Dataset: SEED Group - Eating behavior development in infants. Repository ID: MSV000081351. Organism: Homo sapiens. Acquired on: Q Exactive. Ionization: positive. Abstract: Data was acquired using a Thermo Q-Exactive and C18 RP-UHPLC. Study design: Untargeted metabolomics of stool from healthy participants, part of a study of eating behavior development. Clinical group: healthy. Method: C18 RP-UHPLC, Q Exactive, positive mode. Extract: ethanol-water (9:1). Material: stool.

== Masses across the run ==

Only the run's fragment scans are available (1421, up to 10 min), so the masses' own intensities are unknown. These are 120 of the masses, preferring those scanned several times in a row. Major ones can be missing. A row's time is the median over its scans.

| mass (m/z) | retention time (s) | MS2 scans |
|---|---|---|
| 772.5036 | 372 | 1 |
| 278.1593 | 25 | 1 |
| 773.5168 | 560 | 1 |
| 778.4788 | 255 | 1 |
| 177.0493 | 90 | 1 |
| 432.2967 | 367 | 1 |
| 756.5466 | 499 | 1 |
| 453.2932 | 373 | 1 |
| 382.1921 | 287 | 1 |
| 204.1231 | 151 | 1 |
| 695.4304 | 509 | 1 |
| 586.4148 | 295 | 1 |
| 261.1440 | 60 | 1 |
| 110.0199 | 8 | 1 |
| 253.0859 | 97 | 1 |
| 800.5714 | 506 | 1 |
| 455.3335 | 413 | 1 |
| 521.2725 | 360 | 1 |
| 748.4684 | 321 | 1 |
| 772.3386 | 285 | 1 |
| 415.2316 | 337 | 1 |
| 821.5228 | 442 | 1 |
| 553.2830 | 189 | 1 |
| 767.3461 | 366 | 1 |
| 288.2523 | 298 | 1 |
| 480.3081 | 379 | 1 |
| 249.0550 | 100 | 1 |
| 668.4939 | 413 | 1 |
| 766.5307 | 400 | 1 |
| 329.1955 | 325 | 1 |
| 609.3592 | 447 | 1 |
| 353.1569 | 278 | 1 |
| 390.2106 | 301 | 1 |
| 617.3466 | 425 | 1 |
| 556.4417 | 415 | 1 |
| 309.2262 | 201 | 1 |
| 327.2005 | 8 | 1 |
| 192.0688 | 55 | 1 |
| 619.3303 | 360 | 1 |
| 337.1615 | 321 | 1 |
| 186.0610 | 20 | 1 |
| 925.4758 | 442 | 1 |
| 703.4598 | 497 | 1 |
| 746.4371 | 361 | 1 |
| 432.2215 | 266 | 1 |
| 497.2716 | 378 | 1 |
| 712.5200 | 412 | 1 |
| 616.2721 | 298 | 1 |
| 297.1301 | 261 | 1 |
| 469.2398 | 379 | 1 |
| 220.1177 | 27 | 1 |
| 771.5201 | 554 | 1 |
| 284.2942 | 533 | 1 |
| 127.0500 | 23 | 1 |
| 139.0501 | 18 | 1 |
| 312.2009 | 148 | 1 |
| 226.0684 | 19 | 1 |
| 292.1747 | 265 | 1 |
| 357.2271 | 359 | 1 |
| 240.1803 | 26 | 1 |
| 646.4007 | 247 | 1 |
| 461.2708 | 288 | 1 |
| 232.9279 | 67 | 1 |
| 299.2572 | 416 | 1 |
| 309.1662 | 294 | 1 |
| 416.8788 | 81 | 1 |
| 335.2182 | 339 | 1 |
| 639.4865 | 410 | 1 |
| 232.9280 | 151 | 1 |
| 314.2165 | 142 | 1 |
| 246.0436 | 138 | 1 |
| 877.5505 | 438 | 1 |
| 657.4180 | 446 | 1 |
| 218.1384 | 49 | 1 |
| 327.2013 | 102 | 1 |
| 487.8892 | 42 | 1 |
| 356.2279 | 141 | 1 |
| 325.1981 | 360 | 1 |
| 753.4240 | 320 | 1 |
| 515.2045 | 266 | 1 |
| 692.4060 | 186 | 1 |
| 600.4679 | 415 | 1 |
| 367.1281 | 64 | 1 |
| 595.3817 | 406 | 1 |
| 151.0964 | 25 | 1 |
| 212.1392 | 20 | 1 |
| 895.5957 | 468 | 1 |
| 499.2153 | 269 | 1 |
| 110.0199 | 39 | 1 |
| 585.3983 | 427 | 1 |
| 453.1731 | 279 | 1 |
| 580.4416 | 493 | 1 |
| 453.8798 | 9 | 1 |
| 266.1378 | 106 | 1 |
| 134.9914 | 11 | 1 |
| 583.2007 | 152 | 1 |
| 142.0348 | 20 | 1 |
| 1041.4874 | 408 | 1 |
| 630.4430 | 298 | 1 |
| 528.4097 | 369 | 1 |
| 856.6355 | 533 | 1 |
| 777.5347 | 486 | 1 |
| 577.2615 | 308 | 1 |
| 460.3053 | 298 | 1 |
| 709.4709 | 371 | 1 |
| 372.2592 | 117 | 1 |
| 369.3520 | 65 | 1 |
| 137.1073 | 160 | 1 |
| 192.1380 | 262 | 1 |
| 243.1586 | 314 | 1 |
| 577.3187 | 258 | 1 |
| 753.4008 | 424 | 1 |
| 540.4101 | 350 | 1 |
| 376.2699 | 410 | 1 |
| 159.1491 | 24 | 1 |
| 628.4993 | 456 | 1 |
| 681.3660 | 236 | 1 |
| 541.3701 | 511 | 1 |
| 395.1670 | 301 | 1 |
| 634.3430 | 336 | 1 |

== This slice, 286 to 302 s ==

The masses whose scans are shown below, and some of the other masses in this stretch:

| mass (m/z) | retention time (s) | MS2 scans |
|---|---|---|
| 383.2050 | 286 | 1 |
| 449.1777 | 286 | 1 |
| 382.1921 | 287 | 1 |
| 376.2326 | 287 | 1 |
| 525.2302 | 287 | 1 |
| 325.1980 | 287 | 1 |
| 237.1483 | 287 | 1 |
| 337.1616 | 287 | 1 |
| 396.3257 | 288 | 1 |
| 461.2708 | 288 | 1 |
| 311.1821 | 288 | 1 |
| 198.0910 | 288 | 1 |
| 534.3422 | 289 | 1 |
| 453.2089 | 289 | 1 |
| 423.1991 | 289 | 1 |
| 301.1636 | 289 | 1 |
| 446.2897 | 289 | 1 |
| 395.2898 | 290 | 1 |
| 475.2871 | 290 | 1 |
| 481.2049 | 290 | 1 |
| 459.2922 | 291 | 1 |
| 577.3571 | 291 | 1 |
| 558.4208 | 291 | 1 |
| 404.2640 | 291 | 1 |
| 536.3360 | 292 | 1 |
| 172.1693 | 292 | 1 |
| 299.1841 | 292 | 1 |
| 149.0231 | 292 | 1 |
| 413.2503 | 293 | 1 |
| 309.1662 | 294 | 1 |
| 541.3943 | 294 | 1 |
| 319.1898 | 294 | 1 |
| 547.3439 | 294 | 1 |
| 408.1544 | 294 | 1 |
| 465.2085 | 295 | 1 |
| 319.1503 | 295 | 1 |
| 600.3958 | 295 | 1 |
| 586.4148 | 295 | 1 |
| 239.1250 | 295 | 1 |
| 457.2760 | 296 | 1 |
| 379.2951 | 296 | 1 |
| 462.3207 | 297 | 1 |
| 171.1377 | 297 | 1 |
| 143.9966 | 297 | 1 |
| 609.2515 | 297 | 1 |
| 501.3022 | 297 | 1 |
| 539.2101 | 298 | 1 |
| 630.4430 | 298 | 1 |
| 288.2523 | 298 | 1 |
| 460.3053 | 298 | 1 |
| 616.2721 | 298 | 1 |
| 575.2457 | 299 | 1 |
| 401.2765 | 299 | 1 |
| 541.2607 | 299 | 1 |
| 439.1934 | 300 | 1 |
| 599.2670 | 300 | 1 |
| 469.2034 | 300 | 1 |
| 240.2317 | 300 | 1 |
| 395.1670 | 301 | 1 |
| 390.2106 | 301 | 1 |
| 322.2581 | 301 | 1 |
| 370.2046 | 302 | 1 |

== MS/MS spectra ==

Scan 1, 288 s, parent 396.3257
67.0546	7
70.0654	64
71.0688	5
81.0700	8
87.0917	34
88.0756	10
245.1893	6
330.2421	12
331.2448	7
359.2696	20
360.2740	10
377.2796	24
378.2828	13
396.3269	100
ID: Best ion formula, uncertain: C27H42NO+.

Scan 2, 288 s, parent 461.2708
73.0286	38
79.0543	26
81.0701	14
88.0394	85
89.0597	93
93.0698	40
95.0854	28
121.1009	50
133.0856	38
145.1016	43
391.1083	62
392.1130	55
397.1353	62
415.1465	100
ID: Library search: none. Formula: undetermined. Low-mass fragments fit 145.1016 C11H13+, 121.1009 C9H13+, 95.0854 C7H11+, 93.0698 C7H9+, 89.0597 C4H9O2+, 88.0394 C3H6NO2+, 81.0701 C6H9+, 79.0543 C6H7+, 73.0286 C3H5O2+.

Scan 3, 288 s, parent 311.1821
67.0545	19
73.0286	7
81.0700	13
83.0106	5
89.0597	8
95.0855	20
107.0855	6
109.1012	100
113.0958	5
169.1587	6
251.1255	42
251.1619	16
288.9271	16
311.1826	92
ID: Likely formula C15H28O5 ([M+Na]+, ion C15H28NaO5+). A better scan would help confirm this. Estimated probability 0.74.
Peak formulas, by exact mass:
  67.0545 = C5H7+
  73.0286 = C3H5O2+
  81.0700 = C6H9+
  83.0106 = C2H4NaO2+
  89.0597 = C4H9O2+
  95.0855 = C7H11+
  107.0855 = C8H11+
  109.1012 = C8H13+
  113.0958 = C7H13O+
  169.1587 = C11H21O+
  251.1255 = C12H20NaO4+ loss of C3H8O
  251.1619 = C13H24NaO3+ loss of C2H4O2
  311.1826 = precursor

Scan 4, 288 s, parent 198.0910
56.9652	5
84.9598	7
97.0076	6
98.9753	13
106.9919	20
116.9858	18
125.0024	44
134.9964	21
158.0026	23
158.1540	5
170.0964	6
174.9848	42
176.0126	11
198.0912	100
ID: Probably not a sample metabolite as such: calcium adduct ion, CaC7H16N3O+. Estimated probability 0.51.

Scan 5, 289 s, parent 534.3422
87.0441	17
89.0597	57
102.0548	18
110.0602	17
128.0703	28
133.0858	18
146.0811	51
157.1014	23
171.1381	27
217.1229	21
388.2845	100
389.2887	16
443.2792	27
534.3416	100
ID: The ion is C30H48NO7+. A better scan would help confirm this. Estimated probability 0.92.
Peak formulas, by exact mass:
  87.0441 = C4H7O2+
  102.0548 = C4H8NO2+
  110.0602 = C6H8NO+
  128.0703 = C6H10NO2+
  146.0811 = C6H12NO3+
  157.1014 = C12H13+
  171.1381 = C10H19O2+
  217.1229 = C14H17O2+
  388.2845 = C24H38NO3+
  443.2792 = C27H39O5+ loss of C3H9NO2
  534.3416 = precursor

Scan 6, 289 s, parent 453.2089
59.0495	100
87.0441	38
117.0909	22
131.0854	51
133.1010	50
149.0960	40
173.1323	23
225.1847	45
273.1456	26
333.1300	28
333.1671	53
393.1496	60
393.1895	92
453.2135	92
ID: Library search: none. Formula: undetermined. Mass differences fit C6H12O6 to 273.1456. Low-mass fragments fit 173.1323 C13H17+, 149.0960 C10H13O+, 131.0854 C10H11+, 117.0909 C6H13O2+, 87.0441 C4H7O2+, 59.0495 C3H7O+.

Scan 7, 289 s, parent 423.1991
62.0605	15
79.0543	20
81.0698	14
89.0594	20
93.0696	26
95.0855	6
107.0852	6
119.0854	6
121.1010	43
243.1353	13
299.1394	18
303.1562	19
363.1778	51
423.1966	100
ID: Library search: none. Formula: undetermined. Mass differences fit C2H4O2 to 363.1778, C6H12O6 to 243.1353. Low-mass fragments fit 121.1010 C9H13+, 119.0854 C9H11+, 107.0852 C8H11+, 95.0855 C7H11+, 93.0696 C7H9+, 89.0594 C4H9O2+, 81.0698 C6H9+, 79.0543 C6H7+, 62.0605 C2H8NO+.

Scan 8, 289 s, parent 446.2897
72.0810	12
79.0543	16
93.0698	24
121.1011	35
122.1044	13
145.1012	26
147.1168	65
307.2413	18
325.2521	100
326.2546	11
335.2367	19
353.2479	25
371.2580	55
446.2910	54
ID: Likely formula C26H39NO5 ([M+H]+, ion C26H40NO5+). Estimated probability 0.75.
Peak formulas, by exact mass:
  72.0810 = C4H10N+
  79.0543 = C6H7+
  93.0698 = C7H9+
  121.1011 = C9H13+
  145.1012 = C11H13+
  147.1168 = C11H15+
  307.2413 = C23H31+
  325.2521 = C23H33O+
  335.2367 = C24H31O+
  353.2479 = C24H33O2+ loss of C2H7NO3
  371.2580 = C24H35O3+ loss of C2H5NO2
  446.2910 = precursor

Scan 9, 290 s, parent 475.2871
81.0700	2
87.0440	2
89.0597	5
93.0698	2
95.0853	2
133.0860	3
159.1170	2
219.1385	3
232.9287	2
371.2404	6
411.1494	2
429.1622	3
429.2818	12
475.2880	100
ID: Best ion formula, uncertain: C28H43O4S+. A better scan would help confirm this. Estimated probability 0.80.
Peak formulas, by exact mass:
  81.0700 = C6H9+
  87.0440 = C4H7O2+
  93.0698 = C7H9+
  95.0853 = C7H11+
  159.1170 = C12H15+
  219.1385 = C14H19O2+
  371.2404 = C24H35OS+
  429.2818 = C27H41O2S+ loss of CH2O2
  475.2880 = precursor

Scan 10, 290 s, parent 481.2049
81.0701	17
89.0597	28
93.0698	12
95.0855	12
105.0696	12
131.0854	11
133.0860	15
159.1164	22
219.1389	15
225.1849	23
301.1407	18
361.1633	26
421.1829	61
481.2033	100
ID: Likely formula C22H34O10 ([M+Na]+, ion C22H34NaO10+). Estimated probability 0.81.
Peak formulas, by exact mass:
  81.0701 = C6H9+
  89.0597 = C4H9O2+
  93.0698 = C7H9+
  95.0855 = C7H11+
  105.0696 = C8H9+
  131.0854 = C10H11+
  159.1164 = C12H15+
  225.1849 = C14H25O2+
  301.1407 = C16H22NaO4+
  361.1633 = C20H25O6+
  421.1829 = C20H30NaO8+ loss of C2H4O2
  481.2033 = precursor

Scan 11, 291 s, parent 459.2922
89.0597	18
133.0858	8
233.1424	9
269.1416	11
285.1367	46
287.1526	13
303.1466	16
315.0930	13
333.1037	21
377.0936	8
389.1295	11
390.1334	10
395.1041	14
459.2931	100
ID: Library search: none. Formula: undetermined. Low-mass fragments fit 89.0597 C4H9O2+.

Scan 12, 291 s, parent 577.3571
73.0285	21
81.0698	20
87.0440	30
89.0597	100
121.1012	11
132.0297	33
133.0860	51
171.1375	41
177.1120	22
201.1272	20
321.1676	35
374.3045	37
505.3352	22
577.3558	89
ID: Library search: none. Ranked ion formulas (unconfirmed): C28H50N4NaO7+, score 0.18. Low-mass fragments fit 171.1375 C10H19O2+, 121.1012 C9H13+, 89.0597 C4H9O2+, 87.0440 C4H7O2+, 81.0698 C6H9+, 73.0285 C3H5O2+.

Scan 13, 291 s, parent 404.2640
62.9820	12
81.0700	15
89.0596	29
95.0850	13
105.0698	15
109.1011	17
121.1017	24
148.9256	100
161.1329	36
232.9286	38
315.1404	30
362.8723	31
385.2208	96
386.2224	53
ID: Best ion formula, uncertain: C20H38NO7+. A better scan would help confirm this.

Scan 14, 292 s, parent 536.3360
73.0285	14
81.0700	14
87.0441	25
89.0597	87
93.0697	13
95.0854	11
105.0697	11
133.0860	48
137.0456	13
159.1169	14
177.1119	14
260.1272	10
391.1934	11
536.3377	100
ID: Best ion formula, uncertain: C33H46NO5+. This ion alone may not settle the call. Estimated probability 0.51.
Peak formulas, by exact mass:
  73.0285 = C3H5O2+
  81.0700 = C6H9+
  87.0441 = C4H7O2+
  93.0697 = C7H9+
  95.0854 = C7H11+
  105.0697 = C8H9+
  159.1169 = C12H15+
  260.1272 = C15H18NO3+
  536.3377 = precursor

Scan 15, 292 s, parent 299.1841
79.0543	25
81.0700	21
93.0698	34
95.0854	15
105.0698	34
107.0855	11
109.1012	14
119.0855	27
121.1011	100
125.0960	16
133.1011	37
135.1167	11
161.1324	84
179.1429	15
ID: Likely formula C16H26O5 ([M+H]+, ion C16H27O5+). Estimated probability 0.75.
Peak formulas, by exact mass:
  79.0543 = C6H7+
  81.0700 = C6H9+
  93.0698 = C7H9+
  95.0854 = C7H11+
  105.0698 = C8H9+
  107.0855 = C8H11+
  109.1012 = C8H13+
  119.0855 = C9H11+
  121.1011 = C9H13+
  125.0960 = C8H13O+
  135.1167 = C10H15+
  161.1324 = C12H17+
  179.1429 = C12H19O+

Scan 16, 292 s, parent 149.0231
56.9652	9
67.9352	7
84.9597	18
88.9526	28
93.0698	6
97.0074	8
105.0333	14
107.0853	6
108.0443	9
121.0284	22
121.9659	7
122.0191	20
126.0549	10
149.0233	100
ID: The ion is C8H5O3+. A better scan would help confirm this.

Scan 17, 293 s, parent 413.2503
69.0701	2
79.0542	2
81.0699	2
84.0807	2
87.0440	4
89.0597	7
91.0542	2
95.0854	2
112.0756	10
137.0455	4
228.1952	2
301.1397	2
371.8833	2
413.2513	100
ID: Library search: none. Formula: undetermined. Low-mass fragments fit 137.0455 C5H5N4O+, 112.0756 C6H10NO+, 95.0854 C7H11+, 91.0542 C7H7+, 89.0597 C4H9O2+, 87.0440 C4H7O2+, 84.0807 C5H10N+, 81.0699 C6H9+, 79.0542 C6H7+, 69.0701 C5H9+.

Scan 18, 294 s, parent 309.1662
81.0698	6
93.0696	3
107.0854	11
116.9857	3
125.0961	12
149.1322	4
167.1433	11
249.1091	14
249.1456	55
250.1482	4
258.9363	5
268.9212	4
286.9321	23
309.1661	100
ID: Best ion formula, uncertain: C15H26NaO5+. A better scan would help confirm this. Estimated probability 0.61.
Peak formulas, by exact mass:
  81.0698 = C6H9+
  93.0696 = C7H9+
  107.0854 = C8H11+
  125.0961 = C8H13O+
  149.1322 = C11H17+
  167.1433 = C11H19O+
  249.1091 = C12H18NaO4+ loss of C3H8O
  249.1456 = C13H22NaO3+ loss of C2H4O2
  309.1661 = precursor

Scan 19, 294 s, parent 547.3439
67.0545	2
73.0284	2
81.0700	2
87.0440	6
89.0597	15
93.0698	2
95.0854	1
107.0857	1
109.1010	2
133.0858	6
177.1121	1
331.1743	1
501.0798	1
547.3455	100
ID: Likely formula C26H52O10 ([M+Na]+, ion C26H52NaO10+). This ion alone may not settle the call. Estimated probability 0.73.
Peak formulas, by exact mass:
  67.0545 = C5H7+
  73.0284 = C3H5O2+
  81.0700 = C6H9+
  87.0440 = C4H7O2+
  89.0597 = C4H9O2+
  93.0698 = C7H9+
  95.0854 = C7H11+
  107.0857 = C8H11+
  109.1010 = C8H13+
  177.1121 = C8H17O4+
  547.3455 = precursor

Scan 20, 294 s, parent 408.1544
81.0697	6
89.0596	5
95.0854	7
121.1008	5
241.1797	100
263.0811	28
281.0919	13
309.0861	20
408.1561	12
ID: The ion is C22H22N3O5+. A better scan would help confirm this. Some main peaks are unassigned, so the spectrum may be mixed.

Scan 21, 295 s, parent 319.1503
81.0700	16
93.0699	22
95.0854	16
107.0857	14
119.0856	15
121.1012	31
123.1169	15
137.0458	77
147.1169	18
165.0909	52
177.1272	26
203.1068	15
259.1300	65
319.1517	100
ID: Likely formula C16H24O5 ([M+Na]+, ion C16H24NaO5+). Estimated probability 0.88.
Peak formulas, by exact mass:
  81.0700 = C6H9+
  93.0699 = C7H9+
  95.0854 = C7H11+
  107.0857 = C8H11+
  119.0856 = C9H11+
  121.1012 = C9H13+
  123.1169 = C9H15+
  147.1169 = C11H15+
  165.0909 = C10H13O2+
  177.1272 = C12H17O+
  203.1068 = C13H15O2+
  259.1300 = C14H20NaO3+ loss of C2H4O2
  319.1517 = precursor

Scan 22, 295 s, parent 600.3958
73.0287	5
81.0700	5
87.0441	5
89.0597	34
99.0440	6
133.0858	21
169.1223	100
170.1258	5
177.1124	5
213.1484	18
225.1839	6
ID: Likely formula C28H54O12 ([M+NH4]+, ion C28H58NO12+). Estimated probability 0.90.
Peak formulas, by exact mass:
  73.0287 = C3H5O2+
  81.0700 = C6H9+
  87.0441 = C4H7O2+
  89.0597 = C4H9O2+
  99.0440 = C5H7O2+
  169.1223 = C10H17O2+
  177.1124 = C8H17O4+
  213.1484 = C12H21O3+
  225.1839 = C14H25O2+

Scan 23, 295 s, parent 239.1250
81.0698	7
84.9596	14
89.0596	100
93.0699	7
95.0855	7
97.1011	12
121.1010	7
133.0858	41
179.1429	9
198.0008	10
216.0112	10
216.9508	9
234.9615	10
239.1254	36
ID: Best ion formula, uncertain: C11H20NaO4+. Estimated probability 0.68.
Peak formulas, by exact mass:
  81.0698 = C6H9+
  89.0596 = C4H9O2+
  93.0699 = C7H9+
  95.0855 = C7H11+
  97.1011 = C7H13+
  121.1010 = C9H13+
  239.1254 = precursor

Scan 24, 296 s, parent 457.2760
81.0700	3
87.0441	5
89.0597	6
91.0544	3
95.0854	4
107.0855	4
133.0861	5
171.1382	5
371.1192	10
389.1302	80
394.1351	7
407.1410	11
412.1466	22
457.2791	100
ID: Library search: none. Formula: undetermined. Low-mass fragments fit 171.1382 C10H19O2+, 89.0597 C4H9O2+, 87.0441 C4H7O2+.

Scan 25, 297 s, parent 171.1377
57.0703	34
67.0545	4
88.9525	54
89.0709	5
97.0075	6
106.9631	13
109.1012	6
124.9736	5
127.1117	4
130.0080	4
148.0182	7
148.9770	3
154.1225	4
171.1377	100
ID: The ion is C10H19O2+.

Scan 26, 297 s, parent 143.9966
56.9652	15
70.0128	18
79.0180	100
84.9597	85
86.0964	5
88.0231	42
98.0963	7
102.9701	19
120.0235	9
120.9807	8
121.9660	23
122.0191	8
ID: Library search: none. Formula: undetermined. Low-mass fragments fit 79.0180 C5H3O+.

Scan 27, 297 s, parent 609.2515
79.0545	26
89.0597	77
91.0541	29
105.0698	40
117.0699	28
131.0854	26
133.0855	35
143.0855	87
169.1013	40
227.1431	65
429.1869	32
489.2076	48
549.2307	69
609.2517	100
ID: Likely formula C28H42O13 ([M+Na]+, ion C28H42NaO13+). Estimated probability 0.80.
Peak formulas, by exact mass:
  79.0545 = C6H7+
  89.0597 = C4H9O2+
  91.0541 = C7H7+
  105.0698 = C8H9+
  117.0699 = C9H9+
  131.0854 = C10H11+
  143.0855 = C11H11+
  169.1013 = C13H13+
  227.1431 = C16H19O+
  429.1869 = C22H30NaO7+
  489.2076 = C24H34NaO9+
  549.2307 = C26H38NaO11+ loss of C2H4O2
  609.2517 = precursor

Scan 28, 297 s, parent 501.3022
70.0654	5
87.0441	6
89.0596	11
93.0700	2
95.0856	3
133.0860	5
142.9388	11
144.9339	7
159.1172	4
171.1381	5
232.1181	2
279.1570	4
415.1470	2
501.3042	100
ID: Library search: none. Formula: undetermined. Low-mass fragments fit 171.1381 C10H19O2+, 159.1172 C12H15+, 95.0856 C7H11+, 93.0700 C7H9+, 89.0596 C4H9O2+, 87.0441 C4H7O2+, 70.0654 C4H8N+.

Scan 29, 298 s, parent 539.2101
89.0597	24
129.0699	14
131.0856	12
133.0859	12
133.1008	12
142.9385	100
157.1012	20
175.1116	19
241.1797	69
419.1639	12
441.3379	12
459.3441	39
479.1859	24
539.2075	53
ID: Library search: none. Formula: undetermined. Low-mass fragments fit 157.1012 C12H13+, 131.0856 C10H11+, 129.0699 C10H9+, 89.0597 C4H9O2+.

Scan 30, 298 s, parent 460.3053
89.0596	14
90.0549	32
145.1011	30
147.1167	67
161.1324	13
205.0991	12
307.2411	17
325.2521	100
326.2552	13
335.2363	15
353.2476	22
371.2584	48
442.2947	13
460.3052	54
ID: The ion is C27H42NO5+. Estimated probability 0.99.
Peak formulas, by exact mass:
  90.0549 = C3H8NO2+
  145.1011 = C11H13+
  147.1167 = C11H15+
  161.1324 = C12H17+
  307.2411 = C23H31+
  325.2521 = C23H33O+
  335.2363 = C24H31O+
  353.2476 = C24H33O2+
  371.2584 = C24H35O3+ loss of C3H7NO2
  442.2947 = C27H40NO4+ loss of H2O
  460.3052 = precursor

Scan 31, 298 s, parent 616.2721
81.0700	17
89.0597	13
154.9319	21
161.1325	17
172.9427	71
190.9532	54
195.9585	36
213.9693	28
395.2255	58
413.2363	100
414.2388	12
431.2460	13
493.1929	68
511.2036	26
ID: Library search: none. Formula: undetermined. Low-mass fragments fit 161.1325 C12H17+, 89.0597 C4H9O2+, 81.0700 C6H9+.

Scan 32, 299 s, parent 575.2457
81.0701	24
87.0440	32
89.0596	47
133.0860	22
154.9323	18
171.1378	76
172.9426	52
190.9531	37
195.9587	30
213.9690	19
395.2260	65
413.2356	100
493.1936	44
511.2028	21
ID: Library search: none. Formula: undetermined. Low-mass fragments fit 171.1378 C10H19O2+, 89.0596 C4H9O2+, 87.0440 C4H7O2+, 81.0701 C6H9+.

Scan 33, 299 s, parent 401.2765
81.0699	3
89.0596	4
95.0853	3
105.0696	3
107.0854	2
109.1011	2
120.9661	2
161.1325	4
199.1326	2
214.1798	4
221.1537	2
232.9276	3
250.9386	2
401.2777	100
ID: Likely formula C22H38N2O3 ([M+Na]+, ion C22H38N2NaO3+). This ion alone may not settle the call. Estimated probability 0.80.
Peak formulas, by exact mass:
  81.0699 = C6H9+
  95.0853 = C7H11+
  105.0696 = C8H9+
  107.0854 = C8H11+
  109.1011 = C8H13+
  161.1325 = C12H17+
  199.1326 = C11H19O3+
  214.1798 = C12H24NO2+
  221.1537 = C14H21O2+
  401.2777 = precursor

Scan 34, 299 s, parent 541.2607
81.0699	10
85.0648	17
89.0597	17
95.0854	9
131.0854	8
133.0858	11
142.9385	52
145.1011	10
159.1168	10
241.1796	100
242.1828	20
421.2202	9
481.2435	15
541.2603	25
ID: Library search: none. Formula: undetermined. Low-mass fragments fit 159.1168 C12H15+, 145.1011 C11H13+, 131.0854 C10H11+, 95.0854 C7H11+, 89.0597 C4H9O2+, 85.0648 C5H9O+, 81.0699 C6H9+.

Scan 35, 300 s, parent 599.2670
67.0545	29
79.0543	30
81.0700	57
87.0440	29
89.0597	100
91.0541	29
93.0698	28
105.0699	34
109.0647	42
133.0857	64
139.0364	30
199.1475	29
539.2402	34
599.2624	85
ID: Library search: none. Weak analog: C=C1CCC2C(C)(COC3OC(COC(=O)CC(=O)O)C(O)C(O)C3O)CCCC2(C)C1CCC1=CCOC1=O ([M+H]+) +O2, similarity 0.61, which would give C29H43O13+. Ranked ion formulas (unconfirmed): C27H44NaO13+, score 0.44. Low-mass fragments fit 109.0647 C7H9O+, 105.0699 C8H9+, 93.0698 C7H9+, 91.0541 C7H7+, 89.0597 C4H9O2+, 87.0440 C4H7O2+, 81.0700 C6H9+, 79.0543 C6H7+, 67.0545 C5H7+.

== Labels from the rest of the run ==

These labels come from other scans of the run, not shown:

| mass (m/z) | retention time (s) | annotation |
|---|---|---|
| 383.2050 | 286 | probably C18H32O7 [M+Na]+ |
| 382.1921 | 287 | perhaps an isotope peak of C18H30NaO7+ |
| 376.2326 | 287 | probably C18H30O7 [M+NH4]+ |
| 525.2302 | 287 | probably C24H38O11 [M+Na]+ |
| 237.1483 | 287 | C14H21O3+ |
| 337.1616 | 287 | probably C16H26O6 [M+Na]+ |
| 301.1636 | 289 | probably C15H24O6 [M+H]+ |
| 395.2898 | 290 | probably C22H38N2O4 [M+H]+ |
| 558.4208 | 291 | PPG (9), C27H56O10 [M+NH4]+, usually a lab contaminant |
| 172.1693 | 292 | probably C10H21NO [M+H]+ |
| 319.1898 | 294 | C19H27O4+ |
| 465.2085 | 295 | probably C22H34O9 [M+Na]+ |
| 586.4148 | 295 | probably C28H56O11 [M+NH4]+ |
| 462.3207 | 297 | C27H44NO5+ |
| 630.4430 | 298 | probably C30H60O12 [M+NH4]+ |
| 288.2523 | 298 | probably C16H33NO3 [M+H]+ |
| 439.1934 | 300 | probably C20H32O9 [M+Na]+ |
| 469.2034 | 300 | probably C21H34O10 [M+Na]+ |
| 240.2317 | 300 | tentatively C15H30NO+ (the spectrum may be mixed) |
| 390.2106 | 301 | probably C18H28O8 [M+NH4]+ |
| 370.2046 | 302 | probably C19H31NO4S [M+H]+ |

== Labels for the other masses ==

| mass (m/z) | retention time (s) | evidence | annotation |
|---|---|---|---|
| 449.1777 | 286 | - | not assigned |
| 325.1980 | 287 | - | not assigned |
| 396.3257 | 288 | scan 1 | tentatively C27H42NO+ |
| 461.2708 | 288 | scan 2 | not assigned |
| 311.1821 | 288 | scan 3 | probably C15H28O5 [M+Na]+ |
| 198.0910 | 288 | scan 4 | probably a calcium adduct ion |
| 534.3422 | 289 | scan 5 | probably C30H48NO7+ |
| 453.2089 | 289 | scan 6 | not assigned |
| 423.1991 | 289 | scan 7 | not assigned |
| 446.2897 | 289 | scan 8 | probably C26H39NO5 [M+H]+ |
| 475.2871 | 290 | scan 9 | tentatively C28H43O4S+ |
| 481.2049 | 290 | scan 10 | probably C22H34O10 [M+Na]+ |
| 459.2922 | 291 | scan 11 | not assigned |
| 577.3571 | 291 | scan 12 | not assigned |
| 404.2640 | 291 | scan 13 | tentatively C20H38NO7+ |
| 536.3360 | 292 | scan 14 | tentatively C33H46NO5+ |
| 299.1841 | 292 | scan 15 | probably C16H26O5 [M+H]+ |
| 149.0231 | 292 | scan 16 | probably C8H5O3+ |
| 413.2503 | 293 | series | likely an ethoxylated polymer, in a series with steps of C2H4O |
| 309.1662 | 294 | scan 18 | tentatively C15H26NaO5+ |
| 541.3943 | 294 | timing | probably [M+H]+ of the molecule that gives 558.4208 (PPG (9)), usually a lab contaminant |
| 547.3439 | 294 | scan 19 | probably C26H52O10 [M+Na]+ |
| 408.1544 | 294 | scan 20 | probably C22H22N3O5+ (the spectrum may be mixed) |
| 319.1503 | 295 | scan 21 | probably C16H24O5 [M+Na]+ |
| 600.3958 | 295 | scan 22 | probably C28H54O12 [M+NH4]+ |
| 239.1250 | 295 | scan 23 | tentatively C11H20NaO4+ |
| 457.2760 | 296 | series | likely an ethoxylated polymer, in a series with steps of C2H4O |
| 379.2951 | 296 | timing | probably [M+H]+ of the molecule that gives 401.2765 (C22H38N2O3) |
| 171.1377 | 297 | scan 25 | probably C10H19O2+ |
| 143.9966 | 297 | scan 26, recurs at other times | not assigned (perhaps background, or a peak's tail) |
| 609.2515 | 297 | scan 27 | probably C28H42O13 [M+Na]+ |
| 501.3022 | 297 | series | likely an ethoxylated polymer, in a series with steps of C2H4O |
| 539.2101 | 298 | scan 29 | not assigned |
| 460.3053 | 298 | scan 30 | C27H42NO5+ |
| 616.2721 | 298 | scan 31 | not assigned |
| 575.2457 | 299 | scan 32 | not assigned |
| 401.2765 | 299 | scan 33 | probably C22H38N2O3 [M+Na]+ |
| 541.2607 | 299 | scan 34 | not assigned |
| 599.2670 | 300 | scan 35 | not assigned |
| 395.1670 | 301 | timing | probably [M+Na]+ of the molecule that gives 390.2106 (C18H28O8) |
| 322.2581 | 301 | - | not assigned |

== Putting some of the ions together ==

- At 291 s, 2 masses probably come from one molecule, PPG (9) (C27H56O10), usually a lab contaminant: 558.4208 [M+NH4]+ and 541.3943 [M+H]+.
- At 299 s, 2 masses probably come from one molecule, C22H38N2O3: 401.2765 [M+Na]+ and 379.2951 [M+H]+.
- At 301 s, 2 masses probably come from one molecule, C18H28O8: 390.2106 [M+NH4]+ and 395.1670 [M+Na]+.